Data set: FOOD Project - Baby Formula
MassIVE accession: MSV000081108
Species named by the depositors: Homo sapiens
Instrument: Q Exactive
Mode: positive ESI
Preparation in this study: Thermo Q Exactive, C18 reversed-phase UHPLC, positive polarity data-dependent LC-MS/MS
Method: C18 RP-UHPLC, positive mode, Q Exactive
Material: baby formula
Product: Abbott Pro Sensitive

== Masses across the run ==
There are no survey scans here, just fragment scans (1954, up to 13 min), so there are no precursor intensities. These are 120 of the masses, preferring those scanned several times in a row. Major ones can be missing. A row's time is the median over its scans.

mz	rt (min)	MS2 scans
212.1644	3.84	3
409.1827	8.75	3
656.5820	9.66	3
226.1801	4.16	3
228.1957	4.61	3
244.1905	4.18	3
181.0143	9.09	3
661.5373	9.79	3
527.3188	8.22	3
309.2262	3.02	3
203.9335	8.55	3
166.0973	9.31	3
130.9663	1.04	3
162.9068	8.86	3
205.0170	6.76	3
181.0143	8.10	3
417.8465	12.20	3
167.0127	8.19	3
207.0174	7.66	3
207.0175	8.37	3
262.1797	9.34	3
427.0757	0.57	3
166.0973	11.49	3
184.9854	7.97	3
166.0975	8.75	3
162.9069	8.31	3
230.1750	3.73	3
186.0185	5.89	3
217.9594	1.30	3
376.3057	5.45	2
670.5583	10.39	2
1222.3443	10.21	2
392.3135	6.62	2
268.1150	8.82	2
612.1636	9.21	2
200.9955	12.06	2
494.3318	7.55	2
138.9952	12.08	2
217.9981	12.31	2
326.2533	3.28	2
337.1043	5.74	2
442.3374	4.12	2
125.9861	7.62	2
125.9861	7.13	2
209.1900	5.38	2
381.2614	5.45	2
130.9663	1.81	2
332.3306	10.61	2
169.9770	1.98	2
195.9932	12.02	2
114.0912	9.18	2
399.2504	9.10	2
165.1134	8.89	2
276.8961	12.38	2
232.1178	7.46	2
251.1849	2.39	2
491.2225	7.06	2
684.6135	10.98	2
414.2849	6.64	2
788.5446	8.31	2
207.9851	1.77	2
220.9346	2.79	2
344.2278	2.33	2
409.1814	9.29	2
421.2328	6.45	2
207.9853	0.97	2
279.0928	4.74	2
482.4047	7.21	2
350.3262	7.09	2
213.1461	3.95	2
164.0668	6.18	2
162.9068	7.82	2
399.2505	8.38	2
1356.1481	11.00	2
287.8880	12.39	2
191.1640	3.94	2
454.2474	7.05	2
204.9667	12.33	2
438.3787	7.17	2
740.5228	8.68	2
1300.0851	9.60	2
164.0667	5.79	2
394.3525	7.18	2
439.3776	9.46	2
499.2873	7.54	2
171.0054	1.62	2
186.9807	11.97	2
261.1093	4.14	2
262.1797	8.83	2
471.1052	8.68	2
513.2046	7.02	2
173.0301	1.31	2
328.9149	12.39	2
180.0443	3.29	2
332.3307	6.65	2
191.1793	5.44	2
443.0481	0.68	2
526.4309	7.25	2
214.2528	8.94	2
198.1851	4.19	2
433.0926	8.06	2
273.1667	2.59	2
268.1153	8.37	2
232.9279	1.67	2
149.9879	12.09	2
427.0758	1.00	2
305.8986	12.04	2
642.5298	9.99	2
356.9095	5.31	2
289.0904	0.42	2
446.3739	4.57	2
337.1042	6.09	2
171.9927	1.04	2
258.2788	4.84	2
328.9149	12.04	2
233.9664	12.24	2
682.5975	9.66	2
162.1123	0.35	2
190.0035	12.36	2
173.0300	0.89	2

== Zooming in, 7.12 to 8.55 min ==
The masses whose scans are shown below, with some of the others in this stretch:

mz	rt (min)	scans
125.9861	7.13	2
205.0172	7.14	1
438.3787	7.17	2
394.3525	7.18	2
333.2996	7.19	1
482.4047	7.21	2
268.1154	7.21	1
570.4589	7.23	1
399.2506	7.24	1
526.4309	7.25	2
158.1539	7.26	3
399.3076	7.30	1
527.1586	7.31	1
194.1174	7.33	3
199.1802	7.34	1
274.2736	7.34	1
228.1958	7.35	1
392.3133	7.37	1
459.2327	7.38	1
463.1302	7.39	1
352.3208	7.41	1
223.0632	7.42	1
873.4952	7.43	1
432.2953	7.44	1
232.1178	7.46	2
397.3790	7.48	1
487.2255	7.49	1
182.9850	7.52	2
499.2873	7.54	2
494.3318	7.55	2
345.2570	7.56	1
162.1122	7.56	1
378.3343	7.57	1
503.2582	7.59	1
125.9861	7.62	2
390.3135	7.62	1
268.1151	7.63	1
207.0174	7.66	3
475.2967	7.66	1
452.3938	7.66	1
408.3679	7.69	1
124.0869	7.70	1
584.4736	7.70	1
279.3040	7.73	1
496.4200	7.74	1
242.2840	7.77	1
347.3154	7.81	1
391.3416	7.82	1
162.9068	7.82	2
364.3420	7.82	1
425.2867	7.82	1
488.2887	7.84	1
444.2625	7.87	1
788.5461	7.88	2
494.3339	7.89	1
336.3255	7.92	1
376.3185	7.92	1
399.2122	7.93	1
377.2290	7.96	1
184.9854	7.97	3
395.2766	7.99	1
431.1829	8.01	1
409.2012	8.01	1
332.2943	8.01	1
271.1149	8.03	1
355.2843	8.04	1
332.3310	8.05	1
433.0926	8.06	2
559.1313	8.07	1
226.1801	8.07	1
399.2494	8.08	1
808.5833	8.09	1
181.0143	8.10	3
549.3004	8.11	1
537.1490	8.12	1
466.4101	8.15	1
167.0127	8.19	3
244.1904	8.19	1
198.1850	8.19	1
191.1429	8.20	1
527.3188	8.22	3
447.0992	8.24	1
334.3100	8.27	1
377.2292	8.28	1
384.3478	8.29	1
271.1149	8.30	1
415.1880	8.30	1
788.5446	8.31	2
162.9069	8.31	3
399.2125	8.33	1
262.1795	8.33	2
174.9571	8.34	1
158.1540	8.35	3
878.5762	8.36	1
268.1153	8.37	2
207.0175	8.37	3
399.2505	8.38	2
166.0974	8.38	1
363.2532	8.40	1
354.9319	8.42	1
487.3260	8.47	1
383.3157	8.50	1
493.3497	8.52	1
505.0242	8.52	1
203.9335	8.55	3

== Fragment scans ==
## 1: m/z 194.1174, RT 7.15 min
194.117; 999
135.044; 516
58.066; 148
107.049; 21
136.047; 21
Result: [M]+ of C11H16NO2; best candidate, uncertain: (4-carboxyphenyl)methyl-trimethylazanium, C[N+](C)(C)Cc1ccc(C(=O)O)cc1. (p = 0.58).
Fragment ions: 58.066 C3H8N+ loss of C8H8O2; 107.049 C7H7O+ loss of C4H9NO; 135.044 C8H7O2+ loss of C3H9N; 194.117 C11H16NO2+ precursor
Possible structures for C11H16NO2 [M]+ (probability): (4-carboxyphenyl)methyl-trimethylazanium, C[N+](C)(C)Cc1ccc(C(=O)O)cc1 (0.58); (3-carboxyphenyl)methyl-trimethylazanium, C[N+](C)(C)Cc1cccc(C(=O)O)c1 (0.06); other (0.36)

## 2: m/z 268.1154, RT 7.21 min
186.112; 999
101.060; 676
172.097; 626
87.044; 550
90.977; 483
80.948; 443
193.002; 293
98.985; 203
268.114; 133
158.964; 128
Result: Low-mass fragments fit 172.097 C8H14NO3+, 101.060 C5H9O2+, 87.044 C4H7O2+. No confident formula. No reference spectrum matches.

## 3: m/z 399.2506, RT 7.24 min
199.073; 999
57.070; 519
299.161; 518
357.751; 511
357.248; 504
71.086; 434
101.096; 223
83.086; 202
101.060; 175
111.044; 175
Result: [M+H]+ of C18H39O7P; best candidate, uncertain: Tri(butoxyethyl)phosphate, CCCCOCCOP(=O)(OCCOCCCC)OCCOCCCC. (p = 0.56).
Fragment ions: 57.070 C4H9+; 71.086 C5H11+; 83.086 C6H11+; 101.060 C5H9O2+; 101.096 C6H13O+; 111.044 C6H7O2+; 199.073 C6H16O5P+; 299.161 C12H28O6P+ loss of C6H12O
Possible structures for C18H39O7P [M+H]+ (probability): Tri(butoxyethyl)phosphate, CCCCOCCOP(=O)(OCCOCCCC)OCCOCCCC (0.56); other (0.44)

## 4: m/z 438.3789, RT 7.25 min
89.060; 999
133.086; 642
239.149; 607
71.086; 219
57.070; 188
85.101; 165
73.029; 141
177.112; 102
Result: C23H52NO6+; most likely C23H48O6 as [M+NH4]+. No structure assigned. (p = 0.88).
Fragment ions: 57.070 C4H9+; 71.086 C5H11+; 73.029 C3H5O2+; 85.101 C6H13+; 239.149 C10H23O6+ loss of C13H29N
Possible structures for C23H48O6 [M+NH4]+ (probability): 2-[2-[2-[2-(2-tridecoxyethoxy)ethoxy]ethoxy]ethoxy]ethanol, CCCCCCCCCCCCCOCCOCCOCCOCCOCCO (0.13); CCCCCCCCCCCC(C)OCCOCCOCCOCCOCCO (in silico) (0.08); CCCCCCCC(CCCCC)OCCOCCOCCOCCOCCO (0.03); other (0.76)

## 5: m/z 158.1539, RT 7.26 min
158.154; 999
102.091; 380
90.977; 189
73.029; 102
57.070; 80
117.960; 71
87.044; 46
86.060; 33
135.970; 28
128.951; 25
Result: Tentative composition C9H20NO+. (p = 0.66).
Fragment ions: 57.070 C4H9+ loss of C5H11NO; 86.060 C4H8NO+ loss of C5H12; 102.091 C5H12NO+ loss of C4H8; 158.154 C9H20NO+ precursor

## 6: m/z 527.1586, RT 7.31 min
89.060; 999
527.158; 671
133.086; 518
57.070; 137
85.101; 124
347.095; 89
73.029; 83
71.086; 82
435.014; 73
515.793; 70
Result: Formula candidates: C18H32NaO16+, score 0.55; C24H31O11S+, score 0.18. If right, neutral C18H32O16, [M+Na]+. Assuming C18H32NaO16+: fragment formulas: 347.095 C12H20NaO10+, 133.086 C6H13O3+, 89.060 C4H9O2+, 85.101 C6H13+, 73.029 C3H5O2+, 71.086 C5H11+, 57.070 C4H9+. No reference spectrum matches.

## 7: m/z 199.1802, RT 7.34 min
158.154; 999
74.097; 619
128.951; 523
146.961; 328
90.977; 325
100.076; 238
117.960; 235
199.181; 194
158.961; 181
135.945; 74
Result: Tentative composition C11H23N2O+. (p = 0.64).
Fragment ions: 74.097 C4H12N+ loss of C7H11NO; 100.076 C5H10NO+ loss of C6H13N; 158.154 C9H20NO+ loss of C2H3N; 199.181 C11H23N2O+ precursor

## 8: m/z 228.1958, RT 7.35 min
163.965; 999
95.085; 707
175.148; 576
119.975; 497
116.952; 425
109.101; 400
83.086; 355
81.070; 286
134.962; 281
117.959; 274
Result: Composition C13H26NO2+; not identified further.

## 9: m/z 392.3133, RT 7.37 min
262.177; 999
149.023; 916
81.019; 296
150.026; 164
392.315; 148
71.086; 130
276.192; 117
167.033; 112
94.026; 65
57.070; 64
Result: Low-mass fragments fit 71.086 C5H11+, 57.070 C4H9+. No confident formula. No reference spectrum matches.

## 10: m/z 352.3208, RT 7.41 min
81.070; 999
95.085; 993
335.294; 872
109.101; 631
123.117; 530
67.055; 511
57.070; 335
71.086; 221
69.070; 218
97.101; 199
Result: A weak lead: FA 22:3, C22H38O2, [M+NH4]+. (p = 0.51).
Fragment ions: 57.070 C4H9+; 67.055 C5H7+; 69.070 C5H9+; 71.086 C5H11+; 81.070 C6H9+; 95.085 C7H11+; 97.101 C7H13+; 109.101 C8H13+; 123.117 C9H15+; 335.294 C22H39O2+ loss of NH3

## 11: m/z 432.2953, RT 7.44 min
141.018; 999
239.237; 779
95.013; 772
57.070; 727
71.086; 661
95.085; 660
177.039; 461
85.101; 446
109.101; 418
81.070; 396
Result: [M+NH4]+ of C22H38O7; a weak lead is Ascorbyl palmitate, CCCCCCCCCCCCCCCC(=O)OCC(O)C1OC(=O)C(O)=C1O or something close to it. (p = 0.54).
Fragment ions: 57.070 C4H9+; 71.086 C5H11+; 81.070 C6H9+; 85.101 C6H13+; 95.013 C5H3O2+; 95.085 C7H11+; 109.101 C8H13+; 141.018 C6H5O4+; 177.039 C6H9O6+; 239.237 C16H31O+ loss of C6H11NO6

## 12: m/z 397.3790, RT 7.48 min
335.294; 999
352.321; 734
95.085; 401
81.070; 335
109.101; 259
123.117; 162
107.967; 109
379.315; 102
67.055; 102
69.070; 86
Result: Losses from the precursor: C2H7N to 352.321. Low-mass fragments fit 123.117 C9H15+, 109.101 C8H13+, 95.085 C7H11+, 81.070 C6H9+, 69.070 C5H9+, 67.055 C5H7+. Formula candidates: C24H49N2O2+, score 0.28. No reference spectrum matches.

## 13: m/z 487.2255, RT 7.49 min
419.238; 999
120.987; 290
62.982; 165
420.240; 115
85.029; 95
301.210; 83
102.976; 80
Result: Low-mass fragments fit 85.029 C4H5O2+. Formula candidates: C20H36N2NaO10+, score 0.29. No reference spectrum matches.

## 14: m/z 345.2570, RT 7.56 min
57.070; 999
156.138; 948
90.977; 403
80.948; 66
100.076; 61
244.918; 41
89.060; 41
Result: Low-mass fragments fit 156.138 C9H18NO+, 57.070 C4H9+. No confident formula. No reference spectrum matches.

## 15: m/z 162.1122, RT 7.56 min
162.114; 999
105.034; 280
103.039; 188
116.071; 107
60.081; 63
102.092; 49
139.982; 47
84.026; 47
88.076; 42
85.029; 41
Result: Composition C7H16NO3+; not identified further. (p = 1.00).
Fragment ions: 60.081 C3H10N+ loss of C4H6O3; 85.029 C4H5O2+; 88.076 C4H10NO+ loss of C3H6O2; 102.092 C5H12NO+ loss of C2H4O2; 103.039 C4H7O3+ loss of C3H9N; 116.071 C5H10NO2+ loss of C2H6O; 162.114 C7H16NO3+ precursor

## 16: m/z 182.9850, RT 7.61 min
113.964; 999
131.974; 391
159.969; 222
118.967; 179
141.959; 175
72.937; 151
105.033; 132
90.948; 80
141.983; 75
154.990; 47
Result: Reads as inorganic or metal-containing ion. (p = 0.80)

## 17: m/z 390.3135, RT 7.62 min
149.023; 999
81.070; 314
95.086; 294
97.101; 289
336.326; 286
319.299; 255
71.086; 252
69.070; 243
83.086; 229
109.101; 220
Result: Low-mass fragments fit 109.101 C8H13+, 97.101 C7H13+, 95.086 C7H11+, 83.086 C6H11+, 81.070 C6H9+, 71.086 C5H11+, 69.070 C5H9+. No confident formula. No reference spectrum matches.

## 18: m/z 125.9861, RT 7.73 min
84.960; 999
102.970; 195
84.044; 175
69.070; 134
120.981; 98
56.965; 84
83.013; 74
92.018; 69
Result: Probably not a sample metabolite as such: calcium adduct ion, CaC3H4NO2+. (p = 0.65)

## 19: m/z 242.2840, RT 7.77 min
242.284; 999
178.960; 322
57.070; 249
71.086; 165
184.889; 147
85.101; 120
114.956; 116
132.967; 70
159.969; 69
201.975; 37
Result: Composition C16H36N+; not identified further.

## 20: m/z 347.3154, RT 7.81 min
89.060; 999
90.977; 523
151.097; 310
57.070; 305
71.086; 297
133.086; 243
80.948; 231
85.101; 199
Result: [M+H]+ of C20H42O4; a weak lead is 2-[2-(2-tetradecoxyethoxy)ethoxy]ethanol, CCCCCCCCCCCCCCOCCOCCOCCO or something close to it. (p = 0.69).
Fragment ions: 57.070 C4H9+; 71.086 C5H11+; 85.101 C6H13+; 151.097 C6H15O4+ loss of C14H28

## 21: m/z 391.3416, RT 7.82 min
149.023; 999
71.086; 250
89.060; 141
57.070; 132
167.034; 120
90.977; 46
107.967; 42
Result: Tentative composition C22H47O5+.

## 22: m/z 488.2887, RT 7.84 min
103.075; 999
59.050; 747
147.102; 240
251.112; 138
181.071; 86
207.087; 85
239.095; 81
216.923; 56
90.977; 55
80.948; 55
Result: Low-mass fragments fit 147.102 C7H15O3+, 103.075 C5H11O2+, 59.050 C3H7O+. Formula candidates: C21H48NO7P2+, score 0.09. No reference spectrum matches.

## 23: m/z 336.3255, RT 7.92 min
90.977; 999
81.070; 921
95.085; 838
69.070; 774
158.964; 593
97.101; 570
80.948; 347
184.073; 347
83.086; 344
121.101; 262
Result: Low-mass fragments fit 121.101 C9H13+, 97.101 C7H13+, 95.085 C7H11+, 83.086 C6H11+, 81.070 C6H9+, 69.070 C5H9+. No confident formula. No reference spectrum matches.

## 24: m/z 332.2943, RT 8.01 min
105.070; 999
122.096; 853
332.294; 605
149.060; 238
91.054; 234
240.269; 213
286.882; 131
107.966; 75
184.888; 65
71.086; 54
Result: C22H38NO+; most likely C22H37NO as [M+H]+. No structure assigned. (p = 0.70).
Fragment ions: 71.086 C5H11+; 91.054 C7H7+; 105.070 C8H9+; 122.096 C8H12N+; 240.269 C16H34N+ loss of C6H4O; 332.294 C22H38NO+ precursor
Possible structures for C22H37NO [M+H]+ (probability): phenylethylamide 331, CCCCCCCCCCCCCC(=O)NCCc1ccccc1 (0.29); other (0.71)

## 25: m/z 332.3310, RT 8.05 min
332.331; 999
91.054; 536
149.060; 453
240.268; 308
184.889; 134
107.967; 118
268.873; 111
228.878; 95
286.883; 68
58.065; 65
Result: Benzyl-dimethyl-tetradecylammonium, CCCCCCCCCCCCCC[N+](C)(C)Cc1ccccc1 or a close isomer (C23H42N, [M]+).

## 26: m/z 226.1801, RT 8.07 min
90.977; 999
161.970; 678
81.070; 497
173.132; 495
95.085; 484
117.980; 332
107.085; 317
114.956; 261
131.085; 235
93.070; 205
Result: Tentative composition C13H24NO2+. This ion alone may not settle the call. (p = 0.67).
Fragment ions: 81.070 C6H9+ loss of C7H15NO2; 93.070 C7H9+ loss of C6H15NO2; 95.085 C7H11+ loss of C6H13NO2; 107.085 C8H11+ loss of C5H13NO2; 131.085 C10H11+; 173.132 C13H17+ loss of 2 H2O + NH3

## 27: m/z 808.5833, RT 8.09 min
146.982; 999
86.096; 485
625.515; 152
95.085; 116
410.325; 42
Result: C44H84NNaO8P+; most likely C44H84NO8P as [M+Na]+. No structure assigned. (p = 0.83).
Fragment ions: 86.096 C5H12N+; 95.085 C7H11+; 146.982 C2H5NaO4P+

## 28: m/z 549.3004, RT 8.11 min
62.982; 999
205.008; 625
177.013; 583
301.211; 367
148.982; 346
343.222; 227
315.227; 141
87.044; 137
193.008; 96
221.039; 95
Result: Low-mass fragments fit 87.044 C4H7O2+. No confident formula. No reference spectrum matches.

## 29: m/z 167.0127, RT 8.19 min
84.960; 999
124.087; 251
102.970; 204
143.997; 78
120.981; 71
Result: Probably not a sample metabolite as such: calcium adduct ion, CaC5H7N2O2+. (p = 0.89)

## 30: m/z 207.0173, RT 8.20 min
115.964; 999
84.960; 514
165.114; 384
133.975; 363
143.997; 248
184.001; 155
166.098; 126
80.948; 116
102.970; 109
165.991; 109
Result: Reads as inorganic or metal-containing ion. This scan alone may not settle the call. (p = 0.78)

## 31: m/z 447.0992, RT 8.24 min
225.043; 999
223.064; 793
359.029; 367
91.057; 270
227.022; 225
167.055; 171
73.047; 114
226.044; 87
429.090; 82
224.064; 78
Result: Reads as siloxane background ion. (p = 0.95)

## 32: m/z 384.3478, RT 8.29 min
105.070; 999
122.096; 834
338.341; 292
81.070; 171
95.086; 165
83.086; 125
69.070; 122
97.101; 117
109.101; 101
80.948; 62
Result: C23H46NO3+; most likely C23H45NO3 as [M+H]+. No structure assigned. (p = 0.97).
Fragment ions: 69.070 C5H9+; 81.070 C6H9+; 83.086 C6H11+; 95.086 C7H11+; 97.101 C7H13+; 105.070 C8H9+; 109.101 C8H13+; 122.096 C8H12N+; 338.341 C22H44NO+ loss of CH2O2
Possible structures for C23H45NO3 [M+H]+ (probability): 23-amino-23-oxotricosanoic acid, NC(=O)CCCCCCCCCCCCCCCCCCCCCC(=O)O (0.23); other (0.77)

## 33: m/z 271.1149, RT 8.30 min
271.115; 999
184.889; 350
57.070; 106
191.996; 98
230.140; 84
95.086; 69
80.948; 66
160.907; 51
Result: Low-mass fragments fit 95.086 C7H11+, 57.070 C4H9+. No confident formula. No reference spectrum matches.

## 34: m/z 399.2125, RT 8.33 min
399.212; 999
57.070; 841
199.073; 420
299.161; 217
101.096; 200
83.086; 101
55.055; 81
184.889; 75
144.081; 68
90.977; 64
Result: Low-mass fragments fit 144.081 C10H10N+, 101.096 C6H13O+, 83.086 C6H11+, 57.070 C4H9+, 55.055 C4H7+. No confident formula. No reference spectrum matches.

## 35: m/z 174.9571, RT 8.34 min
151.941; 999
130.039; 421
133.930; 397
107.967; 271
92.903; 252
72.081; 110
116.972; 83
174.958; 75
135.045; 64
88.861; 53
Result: Reads as inorganic or metal-containing ion. (p = 0.80)

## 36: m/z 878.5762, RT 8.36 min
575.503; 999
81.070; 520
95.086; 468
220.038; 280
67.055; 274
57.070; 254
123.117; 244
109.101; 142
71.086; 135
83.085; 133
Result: [M+H]+ of C45H84NO13P; a weak lead is CCCCCC=CCC=CCCCCCCCC(=O)OC(COC(=O)CCCCCCCCCCCCCCC)COP(=O)(O)OCCNCC1(O)OCC(O)C(O)C1O or something close to it. (p = 0.61).
Fragment ions: 57.070 C4H9+; 67.055 C5H7+; 71.086 C5H11+; 81.070 C6H9+; 83.085 C6H11+; 95.086 C7H11+; 109.101 C8H13+; 123.117 C9H15+; 220.038 C7H11NO5P+; 575.503 C37H67O4+

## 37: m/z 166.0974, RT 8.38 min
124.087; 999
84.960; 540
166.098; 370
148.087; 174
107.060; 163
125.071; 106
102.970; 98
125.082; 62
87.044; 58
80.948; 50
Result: C8H12N3O+; most likely C8H11N3O as [M+H]+. No structure assigned. (p = 0.87).
Fragment ions: 107.060 C6H7N2+ loss of C2H5NO; 124.087 C6H10N3+ loss of C2H2O; 125.071 C6H9N2O+ loss of C2H3N; 148.087 C8H10N3+ loss of H2O; 166.098 C8H12N3O+ precursor
Possible structures for C8H11N3O [M+H]+ (probability): N-(2,4-diaminophenyl)acetamide, CC(=O)Nc1ccc(N)cc1N (0.08); CC(=O)Nc1cnc(C)nc1C (in silico) (0.05); N-(2,5-dimethylpyrimidin-4-yl)acetamide, CC(=O)Nc1nc(C)ncc1C (in silico) (0.03); other (0.84)

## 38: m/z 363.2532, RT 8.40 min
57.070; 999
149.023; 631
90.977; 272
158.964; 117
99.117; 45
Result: [M+H]+ of C22H34O4; a weak lead is Diheptyl phthalate, CCCCCCCOC(=O)c1ccccc1C(=O)OCCCCCCC or something close to it. (p = 0.63).
Fragment ions: 57.070 C4H9+; 99.117 C7H15+; 149.023 C8H5O3+

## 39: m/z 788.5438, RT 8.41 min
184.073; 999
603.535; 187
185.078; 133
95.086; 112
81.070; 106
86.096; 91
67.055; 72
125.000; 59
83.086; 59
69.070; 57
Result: Probably PS 36:2, C42H78NO10P, as [M+H]+. (p = 0.84).
Fragment ions: 67.055 C5H7+; 69.070 C5H9+; 81.070 C6H9+; 83.086 C6H11+; 86.096 C5H12N+; 95.086 C7H11+; 125.000 C2H6O4P+; 184.073 C5H15NO4P+; 603.535 C39H71O4+ loss of C3H8NO6P

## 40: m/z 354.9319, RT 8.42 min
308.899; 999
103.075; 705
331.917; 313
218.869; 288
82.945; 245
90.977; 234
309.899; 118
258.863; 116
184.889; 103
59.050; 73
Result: Reads as inorganic or metal-containing ion. (p = 0.80)

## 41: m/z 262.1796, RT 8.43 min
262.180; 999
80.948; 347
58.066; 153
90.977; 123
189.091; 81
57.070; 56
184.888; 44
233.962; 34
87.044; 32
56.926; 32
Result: Tentative composition C16H24NO2+. This spectrum alone may not be enough to confirm it.

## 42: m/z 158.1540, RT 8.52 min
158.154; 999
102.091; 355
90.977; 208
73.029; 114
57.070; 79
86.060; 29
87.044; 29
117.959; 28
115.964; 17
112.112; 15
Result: Tentative composition C9H20NO+. (p = 0.66).
Fragment ions: 57.070 C4H9+ loss of C5H11NO; 86.060 C4H8NO+ loss of C5H12; 102.091 C5H12NO+ loss of C4H8; 112.112 C7H14N+ loss of C2H6O; 158.154 C9H20NO+ precursor

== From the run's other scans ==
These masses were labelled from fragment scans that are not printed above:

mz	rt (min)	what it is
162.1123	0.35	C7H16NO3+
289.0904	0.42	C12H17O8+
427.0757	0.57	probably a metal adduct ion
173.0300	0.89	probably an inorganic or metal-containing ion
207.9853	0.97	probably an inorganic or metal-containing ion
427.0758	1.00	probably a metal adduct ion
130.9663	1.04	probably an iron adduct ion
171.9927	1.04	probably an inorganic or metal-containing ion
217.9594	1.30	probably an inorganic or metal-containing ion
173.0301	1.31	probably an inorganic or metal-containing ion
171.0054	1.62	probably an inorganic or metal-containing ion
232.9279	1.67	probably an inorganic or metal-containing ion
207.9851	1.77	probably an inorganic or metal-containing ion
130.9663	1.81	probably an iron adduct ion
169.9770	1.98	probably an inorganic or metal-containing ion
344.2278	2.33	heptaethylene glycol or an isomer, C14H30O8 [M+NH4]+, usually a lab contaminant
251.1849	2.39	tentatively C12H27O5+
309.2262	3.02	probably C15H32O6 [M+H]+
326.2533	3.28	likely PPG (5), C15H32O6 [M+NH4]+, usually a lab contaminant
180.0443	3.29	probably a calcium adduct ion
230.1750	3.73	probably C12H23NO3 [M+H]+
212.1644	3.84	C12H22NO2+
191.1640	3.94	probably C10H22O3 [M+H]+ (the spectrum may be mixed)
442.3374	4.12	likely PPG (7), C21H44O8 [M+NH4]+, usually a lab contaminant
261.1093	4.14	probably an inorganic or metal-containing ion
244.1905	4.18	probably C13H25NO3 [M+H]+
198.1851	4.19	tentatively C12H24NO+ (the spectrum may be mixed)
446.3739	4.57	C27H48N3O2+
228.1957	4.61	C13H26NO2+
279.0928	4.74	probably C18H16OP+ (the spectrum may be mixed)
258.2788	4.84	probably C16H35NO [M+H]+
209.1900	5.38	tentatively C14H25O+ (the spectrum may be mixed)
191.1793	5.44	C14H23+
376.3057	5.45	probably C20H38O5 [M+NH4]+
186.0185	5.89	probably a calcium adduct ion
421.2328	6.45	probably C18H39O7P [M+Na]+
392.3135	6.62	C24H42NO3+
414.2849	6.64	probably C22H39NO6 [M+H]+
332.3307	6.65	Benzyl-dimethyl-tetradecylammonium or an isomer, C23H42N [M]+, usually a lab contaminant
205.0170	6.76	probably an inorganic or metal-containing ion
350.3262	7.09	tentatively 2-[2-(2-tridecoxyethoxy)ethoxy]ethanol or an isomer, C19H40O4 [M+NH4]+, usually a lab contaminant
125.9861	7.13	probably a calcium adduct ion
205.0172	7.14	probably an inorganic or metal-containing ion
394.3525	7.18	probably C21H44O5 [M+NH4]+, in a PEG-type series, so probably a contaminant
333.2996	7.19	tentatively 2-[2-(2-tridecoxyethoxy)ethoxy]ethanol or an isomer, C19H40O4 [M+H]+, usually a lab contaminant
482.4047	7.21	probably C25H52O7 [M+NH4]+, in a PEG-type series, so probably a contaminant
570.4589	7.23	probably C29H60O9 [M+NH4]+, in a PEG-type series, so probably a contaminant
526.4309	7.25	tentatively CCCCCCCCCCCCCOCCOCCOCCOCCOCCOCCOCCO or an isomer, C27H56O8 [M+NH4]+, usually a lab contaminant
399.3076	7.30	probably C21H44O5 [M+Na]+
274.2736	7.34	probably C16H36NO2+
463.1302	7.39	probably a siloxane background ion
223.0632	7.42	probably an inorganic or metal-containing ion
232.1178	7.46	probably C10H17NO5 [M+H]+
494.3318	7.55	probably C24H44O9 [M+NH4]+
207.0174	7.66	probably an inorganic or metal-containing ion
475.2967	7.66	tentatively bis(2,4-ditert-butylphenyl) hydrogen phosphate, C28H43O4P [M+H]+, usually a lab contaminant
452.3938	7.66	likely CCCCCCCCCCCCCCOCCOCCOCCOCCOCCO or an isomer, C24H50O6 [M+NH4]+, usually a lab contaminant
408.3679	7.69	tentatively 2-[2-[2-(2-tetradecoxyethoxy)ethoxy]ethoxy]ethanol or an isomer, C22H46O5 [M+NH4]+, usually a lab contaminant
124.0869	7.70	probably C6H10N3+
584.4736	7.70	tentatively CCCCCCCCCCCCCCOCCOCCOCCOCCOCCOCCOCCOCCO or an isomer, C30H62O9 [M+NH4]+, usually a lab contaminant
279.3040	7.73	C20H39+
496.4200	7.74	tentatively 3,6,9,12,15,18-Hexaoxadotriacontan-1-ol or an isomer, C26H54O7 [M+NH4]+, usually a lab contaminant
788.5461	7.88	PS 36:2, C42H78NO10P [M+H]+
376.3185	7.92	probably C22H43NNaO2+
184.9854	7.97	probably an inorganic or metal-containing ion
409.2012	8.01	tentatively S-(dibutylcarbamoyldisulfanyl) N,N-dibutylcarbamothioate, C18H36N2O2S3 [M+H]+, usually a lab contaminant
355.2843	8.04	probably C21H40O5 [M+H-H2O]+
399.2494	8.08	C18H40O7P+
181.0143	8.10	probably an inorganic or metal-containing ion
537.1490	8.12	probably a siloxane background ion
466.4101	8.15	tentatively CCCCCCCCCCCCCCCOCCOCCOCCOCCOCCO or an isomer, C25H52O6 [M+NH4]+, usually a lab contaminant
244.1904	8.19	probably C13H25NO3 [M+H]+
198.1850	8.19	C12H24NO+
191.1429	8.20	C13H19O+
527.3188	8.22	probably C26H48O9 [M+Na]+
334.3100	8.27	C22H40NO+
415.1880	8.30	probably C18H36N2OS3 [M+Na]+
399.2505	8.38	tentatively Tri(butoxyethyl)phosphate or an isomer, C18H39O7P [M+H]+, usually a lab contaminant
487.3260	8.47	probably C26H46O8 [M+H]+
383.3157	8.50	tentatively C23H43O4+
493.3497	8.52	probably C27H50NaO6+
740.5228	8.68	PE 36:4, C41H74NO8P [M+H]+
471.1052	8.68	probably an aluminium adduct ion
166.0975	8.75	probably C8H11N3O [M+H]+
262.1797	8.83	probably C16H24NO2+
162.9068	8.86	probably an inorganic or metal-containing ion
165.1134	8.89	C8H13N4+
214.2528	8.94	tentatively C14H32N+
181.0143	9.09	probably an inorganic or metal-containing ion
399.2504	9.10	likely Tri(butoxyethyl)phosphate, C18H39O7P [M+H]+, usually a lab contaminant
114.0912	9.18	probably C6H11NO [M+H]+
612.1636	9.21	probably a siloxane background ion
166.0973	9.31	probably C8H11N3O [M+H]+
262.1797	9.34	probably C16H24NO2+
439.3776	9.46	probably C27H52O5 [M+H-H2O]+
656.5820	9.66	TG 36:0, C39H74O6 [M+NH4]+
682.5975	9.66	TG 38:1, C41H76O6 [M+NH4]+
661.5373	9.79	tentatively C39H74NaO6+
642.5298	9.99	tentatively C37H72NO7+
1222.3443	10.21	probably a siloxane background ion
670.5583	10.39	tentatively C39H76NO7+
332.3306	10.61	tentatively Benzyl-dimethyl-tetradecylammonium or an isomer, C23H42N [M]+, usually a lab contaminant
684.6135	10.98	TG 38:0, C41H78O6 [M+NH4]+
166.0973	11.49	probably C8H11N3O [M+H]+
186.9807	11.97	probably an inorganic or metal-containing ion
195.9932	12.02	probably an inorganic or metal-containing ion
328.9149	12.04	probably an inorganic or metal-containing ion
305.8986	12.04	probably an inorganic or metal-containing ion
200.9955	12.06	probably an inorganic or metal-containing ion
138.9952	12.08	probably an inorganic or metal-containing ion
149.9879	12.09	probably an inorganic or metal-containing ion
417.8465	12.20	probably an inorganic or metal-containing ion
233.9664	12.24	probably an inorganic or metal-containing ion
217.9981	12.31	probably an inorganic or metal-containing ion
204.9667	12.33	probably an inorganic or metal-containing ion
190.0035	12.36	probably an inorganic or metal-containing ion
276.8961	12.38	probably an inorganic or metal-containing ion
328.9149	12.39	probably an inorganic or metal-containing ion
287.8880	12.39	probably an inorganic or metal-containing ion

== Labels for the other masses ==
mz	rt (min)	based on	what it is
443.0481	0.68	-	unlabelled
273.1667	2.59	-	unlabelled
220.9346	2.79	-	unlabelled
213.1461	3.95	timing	probably [M+Na]+ of the molecule that gives 191.1640 (C10H22O3)
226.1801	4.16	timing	probably [M+H-H2O]+ of the molecule that gives 244.1905 (C13H25NO3)
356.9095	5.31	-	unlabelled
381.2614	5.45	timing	probably [M+Na]+ of the molecule that gives 376.3057 (C20H38O5)
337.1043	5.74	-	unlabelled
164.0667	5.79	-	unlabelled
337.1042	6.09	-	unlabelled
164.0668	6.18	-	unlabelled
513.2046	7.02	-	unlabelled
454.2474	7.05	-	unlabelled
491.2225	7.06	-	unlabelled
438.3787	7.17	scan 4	probably C23H48O6 [M+NH4]+, in a PEG-type series, so probably a contaminant
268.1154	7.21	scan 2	unlabelled
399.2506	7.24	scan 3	tentatively Tri(butoxyethyl)phosphate, C18H39O7P [M+H]+, usually a lab contaminant
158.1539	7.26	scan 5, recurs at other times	tentatively C9H20NO+ (perhaps background, or a peak's tail)
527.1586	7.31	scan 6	unlabelled
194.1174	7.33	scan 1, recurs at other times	tentatively (4-carboxyphenyl)methyl-trimethylazanium, C11H16NO2 [M]+, usually a lab contaminant (perhaps background, or a peak's tail)
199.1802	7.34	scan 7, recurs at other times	tentatively C11H23N2O+ (perhaps background, or a peak's tail)
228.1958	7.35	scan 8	probably C13H26NO2+
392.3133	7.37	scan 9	unlabelled
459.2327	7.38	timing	probably [M+2Na-H]+ of the molecule that gives 432.2953 (tentatively Ascorbyl palmitate or an isomer)
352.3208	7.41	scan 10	tentatively FA 22:3, C22H38O2 [M+NH4]+
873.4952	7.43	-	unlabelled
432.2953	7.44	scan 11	tentatively Ascorbyl palmitate or an isomer, C22H38O7 [M+NH4]+
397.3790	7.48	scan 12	unlabelled
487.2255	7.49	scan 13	unlabelled
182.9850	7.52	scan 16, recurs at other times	probably an inorganic or metal-containing ion (perhaps background, or a peak's tail)
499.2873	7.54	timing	probably [M+Na]+ of the molecule that gives 494.3318 (C24H44O9)
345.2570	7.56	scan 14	unlabelled
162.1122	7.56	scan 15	C7H16NO3+
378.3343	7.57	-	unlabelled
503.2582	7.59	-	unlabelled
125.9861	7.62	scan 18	probably a calcium adduct ion
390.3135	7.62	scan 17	unlabelled
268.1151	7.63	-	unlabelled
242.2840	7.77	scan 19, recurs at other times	probably C16H36N+ (perhaps background, or a peak's tail)
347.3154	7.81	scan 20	tentatively 2-[2-(2-tetradecoxyethoxy)ethoxy]ethanol or an isomer, C20H42O4 [M+H]+, usually a lab contaminant
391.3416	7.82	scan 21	tentatively C22H47O5+
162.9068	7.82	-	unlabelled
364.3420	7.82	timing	probably [M+NH4]+ of the molecule that gives 347.3154 (tentatively 2-[2-(2-tetradecoxyethoxy)ethoxy]ethanol or an isomer), usually a lab contaminant
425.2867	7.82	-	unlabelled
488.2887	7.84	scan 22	unlabelled
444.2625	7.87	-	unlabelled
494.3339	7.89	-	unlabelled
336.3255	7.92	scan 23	unlabelled
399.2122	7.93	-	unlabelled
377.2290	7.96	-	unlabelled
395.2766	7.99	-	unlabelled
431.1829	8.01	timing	probably [M+Na]+ of the molecule that gives 409.2012 (C18H36N2O2S3), usually a lab contaminant
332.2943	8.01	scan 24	probably C22H37NO [M+H]+
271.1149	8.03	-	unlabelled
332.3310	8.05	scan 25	likely Benzyl-dimethyl-tetradecylammonium or an isomer, C23H42N [M]+, usually a lab contaminant
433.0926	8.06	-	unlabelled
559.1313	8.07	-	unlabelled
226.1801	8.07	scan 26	tentatively C13H24NO2+
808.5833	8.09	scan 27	probably C44H84NO8P [M+Na]+
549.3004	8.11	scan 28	unlabelled
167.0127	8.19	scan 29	probably a calcium adduct ion
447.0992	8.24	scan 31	probably a siloxane background ion
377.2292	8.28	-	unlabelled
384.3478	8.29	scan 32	probably C23H45NO3 [M+H]+
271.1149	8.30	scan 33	unlabelled
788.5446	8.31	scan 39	likely PS 36:2, C42H78NO10P [M+H]+
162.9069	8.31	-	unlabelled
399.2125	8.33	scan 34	unlabelled
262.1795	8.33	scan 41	tentatively C16H24NO2+
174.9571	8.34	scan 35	probably an inorganic or metal-containing ion
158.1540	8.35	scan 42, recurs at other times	tentatively C9H20NO+ (perhaps background, or a peak's tail)
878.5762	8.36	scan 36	tentatively CCCCCC=CCC=CCCCCCCCC(=O)OC(COC(=O)CCCCCCCCCCCCCCC)COP(=O)(O)OCCNCC1(O)OCC(O)C(O)C1O or an isomer, C45H84NO13P [M+H]+
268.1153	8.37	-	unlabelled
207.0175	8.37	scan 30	probably an inorganic or metal-containing ion
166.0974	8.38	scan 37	probably C8H11N3O [M+H]+
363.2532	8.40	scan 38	tentatively Diheptyl phthalate or an isomer, C22H34O4 [M+H]+, usually a lab contaminant
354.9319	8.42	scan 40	probably an inorganic or metal-containing ion
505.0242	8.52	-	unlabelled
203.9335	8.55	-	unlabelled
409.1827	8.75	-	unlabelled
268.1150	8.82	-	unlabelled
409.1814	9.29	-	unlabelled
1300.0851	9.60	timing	probably [2M+Na]+ of the molecule that gives 656.5820 (TG 36:0)
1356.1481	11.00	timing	probably [2M+Na]+ of the molecule that gives 684.6135 (TG 38:0)

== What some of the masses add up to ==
- At 3.94 min, 2 masses probably come from one molecule, C10H22O3: 191.1640 [M+H]+ and 213.1461 [M+Na]+.
- At 4.18 min, 2 masses probably come from one molecule, C13H25NO3: 244.1905 [M+H]+ and 226.1801 [M+H-H2O]+.
- At 5.45 min, 2 masses probably come from one molecule, C20H38O5: 376.3057 [M+NH4]+ and 381.2614 [M+Na]+.
- At 7.44 min, 2 masses probably come from one molecule, tentatively Ascorbyl palmitate or an isomer (C22H38O7): 432.2953 [M+NH4]+ and 459.2327 [M+2Na-H]+.
- At 7.55 min, 2 masses probably come from one molecule, C24H44O9: 494.3318 [M+NH4]+ and 499.2873 [M+Na]+.
- At 7.81 min, 2 masses probably come from one molecule, tentatively 2-[2-(2-tetradecoxyethoxy)ethoxy]ethanol or an isomer (C20H42O4), usually a lab contaminant: 347.3154 [M+H]+ and 364.3420 [M+NH4]+.
- At 8.01 min, 2 masses probably come from one molecule, tentatively S-(dibutylcarbamoyldisulfanyl) N,N-dibutylcarbamothioate (C18H36N2O2S3), usually a lab contaminant: 409.2012 [M+H]+ and 431.1829 [M+Na]+.
- At 9.66 min, 2 masses probably come from one molecule, TG 36:0 (C39H74O6): 656.5820 [M+NH4]+ and 1300.0851 [2M+Na]+.
- At 10.98 min, 2 masses probably come from one molecule, TG 38:0 (C41H78O6): 684.6135 [M+NH4]+ and 1356.1481 [2M+Na]+.